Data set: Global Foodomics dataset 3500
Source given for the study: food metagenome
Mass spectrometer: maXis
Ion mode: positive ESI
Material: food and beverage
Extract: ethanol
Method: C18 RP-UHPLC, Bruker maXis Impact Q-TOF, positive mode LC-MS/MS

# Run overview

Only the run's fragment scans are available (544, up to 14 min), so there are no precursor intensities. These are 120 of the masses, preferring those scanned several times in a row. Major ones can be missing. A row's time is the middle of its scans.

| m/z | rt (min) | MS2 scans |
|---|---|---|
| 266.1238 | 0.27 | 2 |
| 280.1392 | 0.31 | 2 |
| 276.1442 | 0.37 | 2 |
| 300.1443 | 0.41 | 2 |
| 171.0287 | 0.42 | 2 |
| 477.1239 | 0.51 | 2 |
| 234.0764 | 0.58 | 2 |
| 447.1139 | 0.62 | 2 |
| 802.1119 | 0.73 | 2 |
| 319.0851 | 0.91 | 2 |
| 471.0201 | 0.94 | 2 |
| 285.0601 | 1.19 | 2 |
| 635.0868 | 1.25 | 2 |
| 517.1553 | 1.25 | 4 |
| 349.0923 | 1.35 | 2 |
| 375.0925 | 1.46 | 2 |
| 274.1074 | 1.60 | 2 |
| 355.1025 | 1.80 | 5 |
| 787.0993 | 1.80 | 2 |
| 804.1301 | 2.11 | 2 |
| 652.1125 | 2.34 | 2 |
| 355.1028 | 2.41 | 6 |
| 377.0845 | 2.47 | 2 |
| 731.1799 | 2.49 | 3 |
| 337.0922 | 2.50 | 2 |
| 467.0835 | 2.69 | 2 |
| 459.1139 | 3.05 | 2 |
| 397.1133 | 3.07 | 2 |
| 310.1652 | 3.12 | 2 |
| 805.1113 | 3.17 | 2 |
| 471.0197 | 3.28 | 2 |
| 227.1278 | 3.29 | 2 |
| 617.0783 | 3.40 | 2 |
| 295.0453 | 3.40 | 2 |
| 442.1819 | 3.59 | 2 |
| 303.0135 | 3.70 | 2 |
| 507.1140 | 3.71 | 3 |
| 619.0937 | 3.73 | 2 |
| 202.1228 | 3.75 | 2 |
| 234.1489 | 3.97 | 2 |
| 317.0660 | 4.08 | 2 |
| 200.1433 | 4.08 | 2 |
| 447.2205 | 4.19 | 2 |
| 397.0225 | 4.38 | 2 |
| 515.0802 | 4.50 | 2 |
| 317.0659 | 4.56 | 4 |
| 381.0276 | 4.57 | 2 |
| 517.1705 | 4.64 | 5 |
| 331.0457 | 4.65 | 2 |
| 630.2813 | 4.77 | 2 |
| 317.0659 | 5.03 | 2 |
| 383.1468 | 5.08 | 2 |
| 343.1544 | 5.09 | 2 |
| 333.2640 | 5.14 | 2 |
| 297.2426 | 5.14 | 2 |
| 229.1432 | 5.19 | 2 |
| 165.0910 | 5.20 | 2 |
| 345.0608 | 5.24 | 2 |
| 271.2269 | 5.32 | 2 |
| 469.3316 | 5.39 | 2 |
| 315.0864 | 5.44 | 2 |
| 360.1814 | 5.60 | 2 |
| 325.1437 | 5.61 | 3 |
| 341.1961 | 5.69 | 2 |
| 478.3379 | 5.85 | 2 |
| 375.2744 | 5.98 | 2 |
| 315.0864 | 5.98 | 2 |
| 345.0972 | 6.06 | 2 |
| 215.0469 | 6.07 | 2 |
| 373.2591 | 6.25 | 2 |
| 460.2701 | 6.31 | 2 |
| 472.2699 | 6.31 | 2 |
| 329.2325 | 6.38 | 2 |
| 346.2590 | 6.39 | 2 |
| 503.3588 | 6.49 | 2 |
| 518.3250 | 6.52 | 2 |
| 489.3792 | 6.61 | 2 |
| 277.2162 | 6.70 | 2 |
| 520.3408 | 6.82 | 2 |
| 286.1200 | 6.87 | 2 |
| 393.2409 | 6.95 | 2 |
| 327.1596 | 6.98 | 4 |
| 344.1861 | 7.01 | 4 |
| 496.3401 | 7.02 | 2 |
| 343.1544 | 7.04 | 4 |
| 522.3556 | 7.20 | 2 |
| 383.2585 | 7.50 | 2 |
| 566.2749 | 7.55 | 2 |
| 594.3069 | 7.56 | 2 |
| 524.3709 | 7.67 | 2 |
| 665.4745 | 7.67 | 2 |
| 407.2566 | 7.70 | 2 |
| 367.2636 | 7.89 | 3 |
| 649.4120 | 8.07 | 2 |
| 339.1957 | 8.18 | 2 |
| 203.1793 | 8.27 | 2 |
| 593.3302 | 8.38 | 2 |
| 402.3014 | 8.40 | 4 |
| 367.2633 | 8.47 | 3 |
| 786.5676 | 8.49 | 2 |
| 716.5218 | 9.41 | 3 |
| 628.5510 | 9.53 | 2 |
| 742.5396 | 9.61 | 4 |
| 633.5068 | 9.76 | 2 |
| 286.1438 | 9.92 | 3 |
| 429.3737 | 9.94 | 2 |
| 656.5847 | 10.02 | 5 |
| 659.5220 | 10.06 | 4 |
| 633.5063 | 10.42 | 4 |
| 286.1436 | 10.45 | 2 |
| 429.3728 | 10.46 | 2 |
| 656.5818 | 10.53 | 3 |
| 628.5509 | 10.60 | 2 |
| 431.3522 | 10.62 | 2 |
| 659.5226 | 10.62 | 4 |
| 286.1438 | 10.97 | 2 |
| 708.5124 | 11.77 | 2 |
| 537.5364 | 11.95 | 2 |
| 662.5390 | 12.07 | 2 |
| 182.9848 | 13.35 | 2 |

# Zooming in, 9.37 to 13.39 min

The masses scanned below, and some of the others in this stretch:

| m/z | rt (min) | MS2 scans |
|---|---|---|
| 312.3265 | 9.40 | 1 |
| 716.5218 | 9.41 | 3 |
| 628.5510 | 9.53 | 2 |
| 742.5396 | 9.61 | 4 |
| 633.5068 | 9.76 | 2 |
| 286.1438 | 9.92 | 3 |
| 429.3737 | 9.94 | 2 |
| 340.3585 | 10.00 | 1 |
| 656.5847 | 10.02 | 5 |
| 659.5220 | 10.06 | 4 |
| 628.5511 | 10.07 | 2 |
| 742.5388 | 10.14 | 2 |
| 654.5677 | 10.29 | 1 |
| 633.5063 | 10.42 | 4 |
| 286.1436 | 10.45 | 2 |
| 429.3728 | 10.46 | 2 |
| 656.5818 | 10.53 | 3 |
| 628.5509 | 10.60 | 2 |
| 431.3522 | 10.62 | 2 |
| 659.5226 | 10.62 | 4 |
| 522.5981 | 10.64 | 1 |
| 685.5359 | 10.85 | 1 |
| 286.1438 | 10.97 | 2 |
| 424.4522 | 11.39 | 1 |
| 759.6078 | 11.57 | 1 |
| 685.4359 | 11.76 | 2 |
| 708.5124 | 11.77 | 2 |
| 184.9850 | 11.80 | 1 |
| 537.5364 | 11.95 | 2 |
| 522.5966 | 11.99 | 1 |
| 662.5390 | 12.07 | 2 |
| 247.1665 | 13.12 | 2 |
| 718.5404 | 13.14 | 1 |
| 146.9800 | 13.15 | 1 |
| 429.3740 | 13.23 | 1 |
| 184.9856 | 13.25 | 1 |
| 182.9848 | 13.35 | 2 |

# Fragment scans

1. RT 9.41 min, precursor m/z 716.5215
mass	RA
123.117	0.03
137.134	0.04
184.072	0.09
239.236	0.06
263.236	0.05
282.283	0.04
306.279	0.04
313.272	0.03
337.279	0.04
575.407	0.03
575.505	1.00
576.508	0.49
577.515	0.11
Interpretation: Ion formula C39H75NO8P+; adduct and structure open. Likely class: Glycerophospholipids. This scan alone may not settle the call.
Fragment ions:
- m/z 575.505 C37H67O4+ (loss of C2H8NO4P)
- m/z 306.279 C20H36NO+
- m/z 263.236 C18H31O+
- m/z 239.236 C16H31O+

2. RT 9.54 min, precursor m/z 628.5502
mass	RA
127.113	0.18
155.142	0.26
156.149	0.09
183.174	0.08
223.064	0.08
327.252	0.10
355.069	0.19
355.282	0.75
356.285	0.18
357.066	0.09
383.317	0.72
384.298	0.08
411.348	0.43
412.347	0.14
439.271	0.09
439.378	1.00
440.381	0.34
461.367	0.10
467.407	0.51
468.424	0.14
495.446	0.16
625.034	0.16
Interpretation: Lipid: TG 34:0 (C37H70O6, [M+NH4]+).
Fragment ions:
- m/z 439.378 C27H51O4+ (loss of C10H23NO2)
- m/z 411.348 C25H47O4+
- m/z 383.317 C23H43O4+
- m/z 327.252 C19H35O4+
- m/z 183.174 C12H23O+
- m/z 155.142 C10H19O+

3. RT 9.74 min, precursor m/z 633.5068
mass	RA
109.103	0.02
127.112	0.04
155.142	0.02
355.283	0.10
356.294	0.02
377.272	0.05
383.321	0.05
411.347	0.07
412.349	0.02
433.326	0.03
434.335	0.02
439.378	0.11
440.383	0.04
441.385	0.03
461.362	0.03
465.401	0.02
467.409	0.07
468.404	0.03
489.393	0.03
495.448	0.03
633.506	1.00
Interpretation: Best ion formula, uncertain: C37H70NaO6+.
Fragment ions:
- m/z 633.506 C37H70NaO6+ precursor
- m/z 489.393 C29H54NaO4+ (loss of C8H16O2)
- m/z 467.409 C29H55O4+ (loss of C8H15NaO2)
- m/z 439.378 C27H51O4+ (loss of C10H19NaO2)
- m/z 411.347 C25H47O4+
- m/z 355.283 C19H40NaO4+
- m/z 155.142 C10H19O+
- m/z 127.112 C8H15O+

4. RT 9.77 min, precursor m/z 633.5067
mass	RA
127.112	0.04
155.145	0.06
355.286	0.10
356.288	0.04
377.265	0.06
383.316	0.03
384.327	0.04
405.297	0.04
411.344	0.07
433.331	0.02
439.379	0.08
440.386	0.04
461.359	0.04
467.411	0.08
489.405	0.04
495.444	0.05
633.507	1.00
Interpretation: Ion formula C37H70NaO6+; adduct and structure open. Likely class: Glycerolipids.
Fragment ions:
- m/z 633.507 C37H70NaO6+ precursor
- m/z 467.411 C29H55O4+ (loss of C8H15NaO2)
- m/z 461.359 C27H50NaO4+ (loss of C10H20O2)
- m/z 439.379 C27H51O4+ (loss of C10H19NaO2)
- m/z 411.344 C23H48NaO4+
- m/z 405.297 C23H42NaO4+
- m/z 383.316 C23H43O4+
- m/z 377.265 C21H38NaO4+
- m/z 127.112 C8H15O+

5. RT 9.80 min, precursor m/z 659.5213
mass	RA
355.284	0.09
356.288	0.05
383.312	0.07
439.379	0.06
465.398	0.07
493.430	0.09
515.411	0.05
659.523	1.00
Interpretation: Ion formula C39H72NaO6+; adduct and structure open. This scan alone may not settle the call.

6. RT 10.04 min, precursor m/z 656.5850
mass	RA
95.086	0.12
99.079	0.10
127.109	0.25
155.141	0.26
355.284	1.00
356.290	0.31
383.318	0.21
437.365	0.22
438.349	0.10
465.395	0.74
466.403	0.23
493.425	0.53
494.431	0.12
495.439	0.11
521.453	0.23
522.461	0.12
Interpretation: Best ion formula, uncertain: C39H78NO6+. This scan alone may not settle the call. Much of the strong signal is not assigned to this ion.

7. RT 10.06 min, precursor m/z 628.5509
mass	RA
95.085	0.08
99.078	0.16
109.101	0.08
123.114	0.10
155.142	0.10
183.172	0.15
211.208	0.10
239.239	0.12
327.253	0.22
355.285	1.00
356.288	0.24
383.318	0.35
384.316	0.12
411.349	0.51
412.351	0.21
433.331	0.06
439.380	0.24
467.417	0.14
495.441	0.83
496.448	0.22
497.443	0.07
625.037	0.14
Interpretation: triacylglycerol; TG 34:0; C37H70O6; [M+NH4]+.
Fragment ions:
- m/z 495.441 C31H59O4+ (loss of C6H15NO2)
- m/z 439.380 C27H51O4+ (loss of C10H23NO2)
- m/z 355.285 C21H39O4+
- m/z 327.253 C19H35O4+
- m/z 109.101 C8H13+
- m/z 95.085 C7H11+

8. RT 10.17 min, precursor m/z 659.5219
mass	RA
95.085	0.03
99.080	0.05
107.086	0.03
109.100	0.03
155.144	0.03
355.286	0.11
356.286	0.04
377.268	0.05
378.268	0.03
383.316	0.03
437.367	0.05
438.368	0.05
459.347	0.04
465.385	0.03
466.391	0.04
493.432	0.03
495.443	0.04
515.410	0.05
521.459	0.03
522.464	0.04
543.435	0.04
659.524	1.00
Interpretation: Ion formula C39H72NaO6+; adduct and structure open.

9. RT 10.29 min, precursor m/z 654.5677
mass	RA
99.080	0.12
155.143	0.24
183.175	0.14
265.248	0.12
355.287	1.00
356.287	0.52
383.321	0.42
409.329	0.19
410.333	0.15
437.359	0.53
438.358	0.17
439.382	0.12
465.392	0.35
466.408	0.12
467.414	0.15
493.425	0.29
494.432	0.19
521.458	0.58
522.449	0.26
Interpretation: Ion formula C39H76NO6+; adduct and structure open.
Fragment ions:
- m/z 493.425 C31H57O4+ (loss of C8H19NO2)
- m/z 465.392 C29H53O4+ (loss of C10H23NO2)
- m/z 438.358 C26H48NO4+
- m/z 355.287 C24H37NO+•
- m/z 183.175 C12H23O+
- m/z 155.143 C10H19O+
- m/z 99.080 C6H11O+

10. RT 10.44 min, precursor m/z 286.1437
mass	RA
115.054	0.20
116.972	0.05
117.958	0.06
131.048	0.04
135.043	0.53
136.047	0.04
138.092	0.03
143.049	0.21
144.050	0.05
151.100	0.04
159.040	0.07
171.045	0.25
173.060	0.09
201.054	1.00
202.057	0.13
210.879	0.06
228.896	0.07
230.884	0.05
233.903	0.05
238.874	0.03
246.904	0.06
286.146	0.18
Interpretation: Ion formula C17H20NO3+; adduct and structure open. Likely class: Benzodioxoles. This scan alone may not settle the call.
Fragment ions:
- m/z 286.146 C17H20NO3+ precursor
- m/z 201.054 C12H9O3+ (loss of C5H11N)
- m/z 173.060 C11H9O2+ (loss of C6H11NO)
- m/z 171.045 C11H7O2+ (loss of C6H13NO)
- m/z 143.049 C10H7O+ (loss of C7H13NO2)
- m/z 135.043 C8H7O2+ (loss of C9H13NO)
- m/z 115.054 C9H7+ (loss of C8H13NO3)

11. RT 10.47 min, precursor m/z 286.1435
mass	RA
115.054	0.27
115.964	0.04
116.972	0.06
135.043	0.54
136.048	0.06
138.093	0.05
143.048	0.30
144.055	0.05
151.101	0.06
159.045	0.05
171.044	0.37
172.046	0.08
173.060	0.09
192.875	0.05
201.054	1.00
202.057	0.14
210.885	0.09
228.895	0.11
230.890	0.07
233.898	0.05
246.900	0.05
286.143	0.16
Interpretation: Ion formula C17H20NO3+; adduct and structure open. Likely class: Benzodioxoles. This scan alone may not settle the call.
Fragment ions:
- m/z 286.143 C17H20NO3+ precursor
- m/z 201.054 C12H9O3+ (loss of C5H11N)
- m/z 173.060 C11H9O2+ (loss of C6H11NO)
- m/z 171.044 C11H7O2+ (loss of C6H13NO)
- m/z 143.048 C10H7O+ (loss of C7H13NO2)
- m/z 135.043 C8H7O2+ (loss of C9H13NO)
- m/z 115.054 C9H7+ (loss of C8H13NO3)

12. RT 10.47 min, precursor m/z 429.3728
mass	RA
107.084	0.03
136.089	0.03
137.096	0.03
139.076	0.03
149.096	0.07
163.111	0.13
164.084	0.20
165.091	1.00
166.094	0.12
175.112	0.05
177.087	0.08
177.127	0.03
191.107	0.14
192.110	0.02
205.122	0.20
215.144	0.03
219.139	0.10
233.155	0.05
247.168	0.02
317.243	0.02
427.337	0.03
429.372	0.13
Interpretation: Likely formula C29H48O2 ([M+H]+, ion C29H49O2+). Likely class: Prenol lipids.
Fragment ions:
- m/z 429.372 C29H49O2+ precursor
- m/z 205.122 C13H17O2+
- m/z 191.107 C12H15O2+
- m/z 175.112 C12H15O+
- m/z 165.091 C10H13O2+
- m/z 164.084 C10H12O2+•
- m/z 163.111 C11H15O+
- m/z 149.096 C10H13O+

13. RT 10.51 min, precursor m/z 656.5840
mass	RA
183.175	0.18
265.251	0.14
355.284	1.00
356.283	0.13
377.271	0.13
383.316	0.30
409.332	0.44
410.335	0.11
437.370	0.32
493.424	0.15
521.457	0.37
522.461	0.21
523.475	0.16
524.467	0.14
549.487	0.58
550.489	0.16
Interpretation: Ion formula C39H78NO6+; adduct and structure open. This scan alone may not settle the call.

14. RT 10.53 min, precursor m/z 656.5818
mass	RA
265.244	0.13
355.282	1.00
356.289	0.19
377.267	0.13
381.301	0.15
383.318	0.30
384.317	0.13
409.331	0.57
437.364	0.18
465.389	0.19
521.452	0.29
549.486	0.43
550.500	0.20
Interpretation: Best ion formula, uncertain: C39H78NO6+. This spectrum alone may not be enough to confirm it. Much of the strong signal is not assigned to this ion.

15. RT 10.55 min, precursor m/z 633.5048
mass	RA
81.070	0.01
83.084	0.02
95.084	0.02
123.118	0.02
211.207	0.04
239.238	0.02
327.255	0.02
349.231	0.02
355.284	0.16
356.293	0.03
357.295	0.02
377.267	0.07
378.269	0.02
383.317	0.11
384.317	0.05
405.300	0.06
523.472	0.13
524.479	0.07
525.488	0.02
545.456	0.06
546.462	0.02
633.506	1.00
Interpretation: Likely formula C37H70O6 ([M+Na]+, ion C37H70NaO6+). Likely class: Glycerolipids.
Fragment ions:
- m/z 633.506 C37H70NaO6+ precursor
- m/z 525.488 C33H65O4+ (loss of C4H5NaO2)
- m/z 523.472 C33H63O4+ (loss of C4H7NaO2)
- m/z 383.317 C23H43O4+
- m/z 377.267 C21H38NaO4+
- m/z 355.284 C21H39O4+
- m/z 81.070 C6H9+

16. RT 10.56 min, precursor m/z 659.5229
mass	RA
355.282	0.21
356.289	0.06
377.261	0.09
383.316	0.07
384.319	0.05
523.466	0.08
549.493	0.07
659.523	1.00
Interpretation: Likely formula C39H72O6 ([M+Na]+, ion C39H72NaO6+).

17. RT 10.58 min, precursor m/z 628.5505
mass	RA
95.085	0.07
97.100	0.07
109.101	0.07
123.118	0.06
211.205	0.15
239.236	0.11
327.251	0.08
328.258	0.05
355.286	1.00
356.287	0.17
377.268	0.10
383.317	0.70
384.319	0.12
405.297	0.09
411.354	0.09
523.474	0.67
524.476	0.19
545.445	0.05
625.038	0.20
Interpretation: Ion formula C37H74NO6+; adduct and structure open. Another ion of the same compound would help confirm this.

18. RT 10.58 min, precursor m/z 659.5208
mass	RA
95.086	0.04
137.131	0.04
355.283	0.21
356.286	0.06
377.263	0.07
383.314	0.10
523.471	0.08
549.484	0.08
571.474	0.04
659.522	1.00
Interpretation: Likely formula C39H72O6 ([M+Na]+, ion C39H72NaO6+). Likely class: Glycerolipids.
Fragment ions:
- m/z 659.522 C39H72NaO6+ precursor
- m/z 549.484 C33H66NaO4+ (loss of C6H6O2)
- m/z 95.086 C7H11+

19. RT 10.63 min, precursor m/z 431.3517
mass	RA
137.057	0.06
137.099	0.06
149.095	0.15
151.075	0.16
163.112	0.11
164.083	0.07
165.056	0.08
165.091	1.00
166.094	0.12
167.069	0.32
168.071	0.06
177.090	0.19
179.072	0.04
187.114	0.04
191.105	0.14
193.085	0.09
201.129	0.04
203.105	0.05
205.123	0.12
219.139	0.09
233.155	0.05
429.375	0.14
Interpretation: Best ion formula, uncertain: C28H47O3+. This scan alone may not settle the call.
Structure candidates for C28H46O3 [M+H]+, most likely first:
- CC1=C(C)C2=C(CCC(C)(CCCC(C)CCCC(C)CCCC(C)C)O2)C(=O)C1=O (7%)
- CC(=CCC1=C(O)C(C)=C(C)C(=O)C1=O)CCCC(C)CCCC(C)CCCC(C)C (4%)
- Cc1c(O)cc2c(c1C)OC(C)(CCCC(C)CCCC(C)CCCC(C)C)CC2=O (3%)
- not listed (86%)
Fragment ions:
- m/z 205.123 C13H17O2+
- m/z 193.085 C11H13O3+
- m/z 177.090 C11H13O2+
- m/z 167.069 C9H11O3+
- m/z 165.091 C10H13O2+
- m/z 163.112 C11H15O+
- m/z 151.075 C9H11O2+

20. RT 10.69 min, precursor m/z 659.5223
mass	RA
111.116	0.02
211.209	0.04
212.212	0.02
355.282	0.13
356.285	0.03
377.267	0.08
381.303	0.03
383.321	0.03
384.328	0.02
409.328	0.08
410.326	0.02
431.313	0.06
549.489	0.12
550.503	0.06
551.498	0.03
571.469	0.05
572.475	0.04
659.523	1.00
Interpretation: Best ion formula, uncertain: C39H72NaO6+.
Fragment ions:
- m/z 659.523 C39H72NaO6+ precursor
- m/z 571.469 C35H64NaO4+ (loss of C4H8O2)
- m/z 549.489 C35H65O4+ (loss of C4H7NaO2)
- m/z 431.313 C25H44NaO4+
- m/z 409.328 C23H46NaO4+
- m/z 355.282 C19H40NaO4+

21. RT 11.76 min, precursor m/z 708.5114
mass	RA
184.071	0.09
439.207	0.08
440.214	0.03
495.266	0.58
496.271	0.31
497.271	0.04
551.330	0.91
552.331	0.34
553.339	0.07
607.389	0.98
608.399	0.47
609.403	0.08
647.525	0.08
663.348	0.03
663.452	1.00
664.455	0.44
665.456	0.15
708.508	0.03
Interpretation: Losses from the precursor: C2H7N to 663.452. Candidate ion formulas, none certain: C44H71NO4P+ 0.11. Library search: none.

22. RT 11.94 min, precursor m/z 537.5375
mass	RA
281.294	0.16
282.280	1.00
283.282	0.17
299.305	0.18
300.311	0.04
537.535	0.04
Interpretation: [M+H]+ of C34H68N2O2; a weak lead is N-[2-(hexadecanoylamino)ethyl]hexadecanamide, CCCCCCCCCCCCCCCC(=O)NCCNC(=O)CCCCCCCCCCCCCCC or something close to it. Likely class: Fatty Acyls.
Fragment ions:
- m/z 537.535 C34H69N2O2+ precursor
- m/z 299.305 C18H39N2O+
- m/z 282.280 C18H36NO+
- m/z 281.294 C18H37N2+

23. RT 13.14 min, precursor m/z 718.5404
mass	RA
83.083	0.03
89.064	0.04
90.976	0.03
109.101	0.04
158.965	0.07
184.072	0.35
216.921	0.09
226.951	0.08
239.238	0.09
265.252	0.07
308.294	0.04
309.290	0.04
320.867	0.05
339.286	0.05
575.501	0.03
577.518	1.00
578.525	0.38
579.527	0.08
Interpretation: Ion formula C39H77NO8P+; adduct and structure open. Likely class: Glycerophospholipids.
Fragment ions:
- m/z 578.525 C33H73NO4P+ (loss of C6H4O4)
- m/z 577.518 C37H69O4+ (loss of C2H8NO4P)
- m/z 308.294 C20H38NO+
- m/z 265.252 C18H33O+
- m/z 109.101 C8H13+

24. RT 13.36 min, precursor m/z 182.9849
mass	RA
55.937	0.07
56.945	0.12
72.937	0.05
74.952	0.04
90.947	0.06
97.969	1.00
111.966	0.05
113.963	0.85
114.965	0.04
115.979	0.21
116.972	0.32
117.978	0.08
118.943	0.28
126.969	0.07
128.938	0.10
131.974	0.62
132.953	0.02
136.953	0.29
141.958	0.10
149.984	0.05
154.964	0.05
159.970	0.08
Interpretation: Reads as inorganic or metal-containing ion.

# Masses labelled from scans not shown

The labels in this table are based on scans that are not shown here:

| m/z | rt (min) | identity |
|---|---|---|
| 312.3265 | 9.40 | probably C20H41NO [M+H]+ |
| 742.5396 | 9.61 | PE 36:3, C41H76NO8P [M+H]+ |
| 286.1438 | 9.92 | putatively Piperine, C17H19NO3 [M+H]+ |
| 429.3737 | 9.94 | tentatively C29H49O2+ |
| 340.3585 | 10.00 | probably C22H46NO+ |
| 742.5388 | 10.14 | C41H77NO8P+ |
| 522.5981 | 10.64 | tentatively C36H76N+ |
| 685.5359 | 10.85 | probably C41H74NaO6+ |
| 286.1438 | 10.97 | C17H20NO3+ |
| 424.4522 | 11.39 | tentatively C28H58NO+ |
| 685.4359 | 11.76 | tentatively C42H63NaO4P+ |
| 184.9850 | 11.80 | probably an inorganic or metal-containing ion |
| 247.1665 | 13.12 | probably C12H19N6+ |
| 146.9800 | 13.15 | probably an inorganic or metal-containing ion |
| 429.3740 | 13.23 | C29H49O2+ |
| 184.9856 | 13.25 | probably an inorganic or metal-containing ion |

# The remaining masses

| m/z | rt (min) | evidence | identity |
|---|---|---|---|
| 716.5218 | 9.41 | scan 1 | probably C39H75NO8P+ |
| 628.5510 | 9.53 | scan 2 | TG 34:0, C37H70O6 [M+NH4]+ |
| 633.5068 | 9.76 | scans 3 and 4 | tentatively C37H70NaO6+ |
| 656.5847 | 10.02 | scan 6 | tentatively C39H78NO6+ (the spectrum may be mixed) |
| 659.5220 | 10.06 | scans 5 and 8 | probably C39H72NaO6+ |
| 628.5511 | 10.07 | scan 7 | TG 34:0, C37H70O6 [M+NH4]+ |
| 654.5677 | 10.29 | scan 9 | C39H76NO6+ |
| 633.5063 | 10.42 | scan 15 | probably C37H70O6 [M+Na]+ |
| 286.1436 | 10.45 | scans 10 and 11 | probably C17H20NO3+ |
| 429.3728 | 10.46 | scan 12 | probably C29H48O2 [M+H]+ |
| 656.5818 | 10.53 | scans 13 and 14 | probably C39H78NO6+ |
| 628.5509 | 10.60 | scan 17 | probably C37H74NO6+ |
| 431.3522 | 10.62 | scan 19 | tentatively C28H47O3+ |
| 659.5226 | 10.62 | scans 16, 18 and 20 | probably C39H72O6 [M+Na]+ |
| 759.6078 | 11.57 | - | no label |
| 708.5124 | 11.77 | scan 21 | no label |
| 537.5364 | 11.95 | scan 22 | tentatively N-[2-(hexadecanoylamino)ethyl]hexadecanamide or an isomer, C34H68N2O2 [M+H]+, usually a lab contaminant |
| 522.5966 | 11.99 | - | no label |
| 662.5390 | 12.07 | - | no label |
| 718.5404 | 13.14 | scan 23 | C39H77NO8P+ |
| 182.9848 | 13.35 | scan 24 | probably an inorganic or metal-containing ion |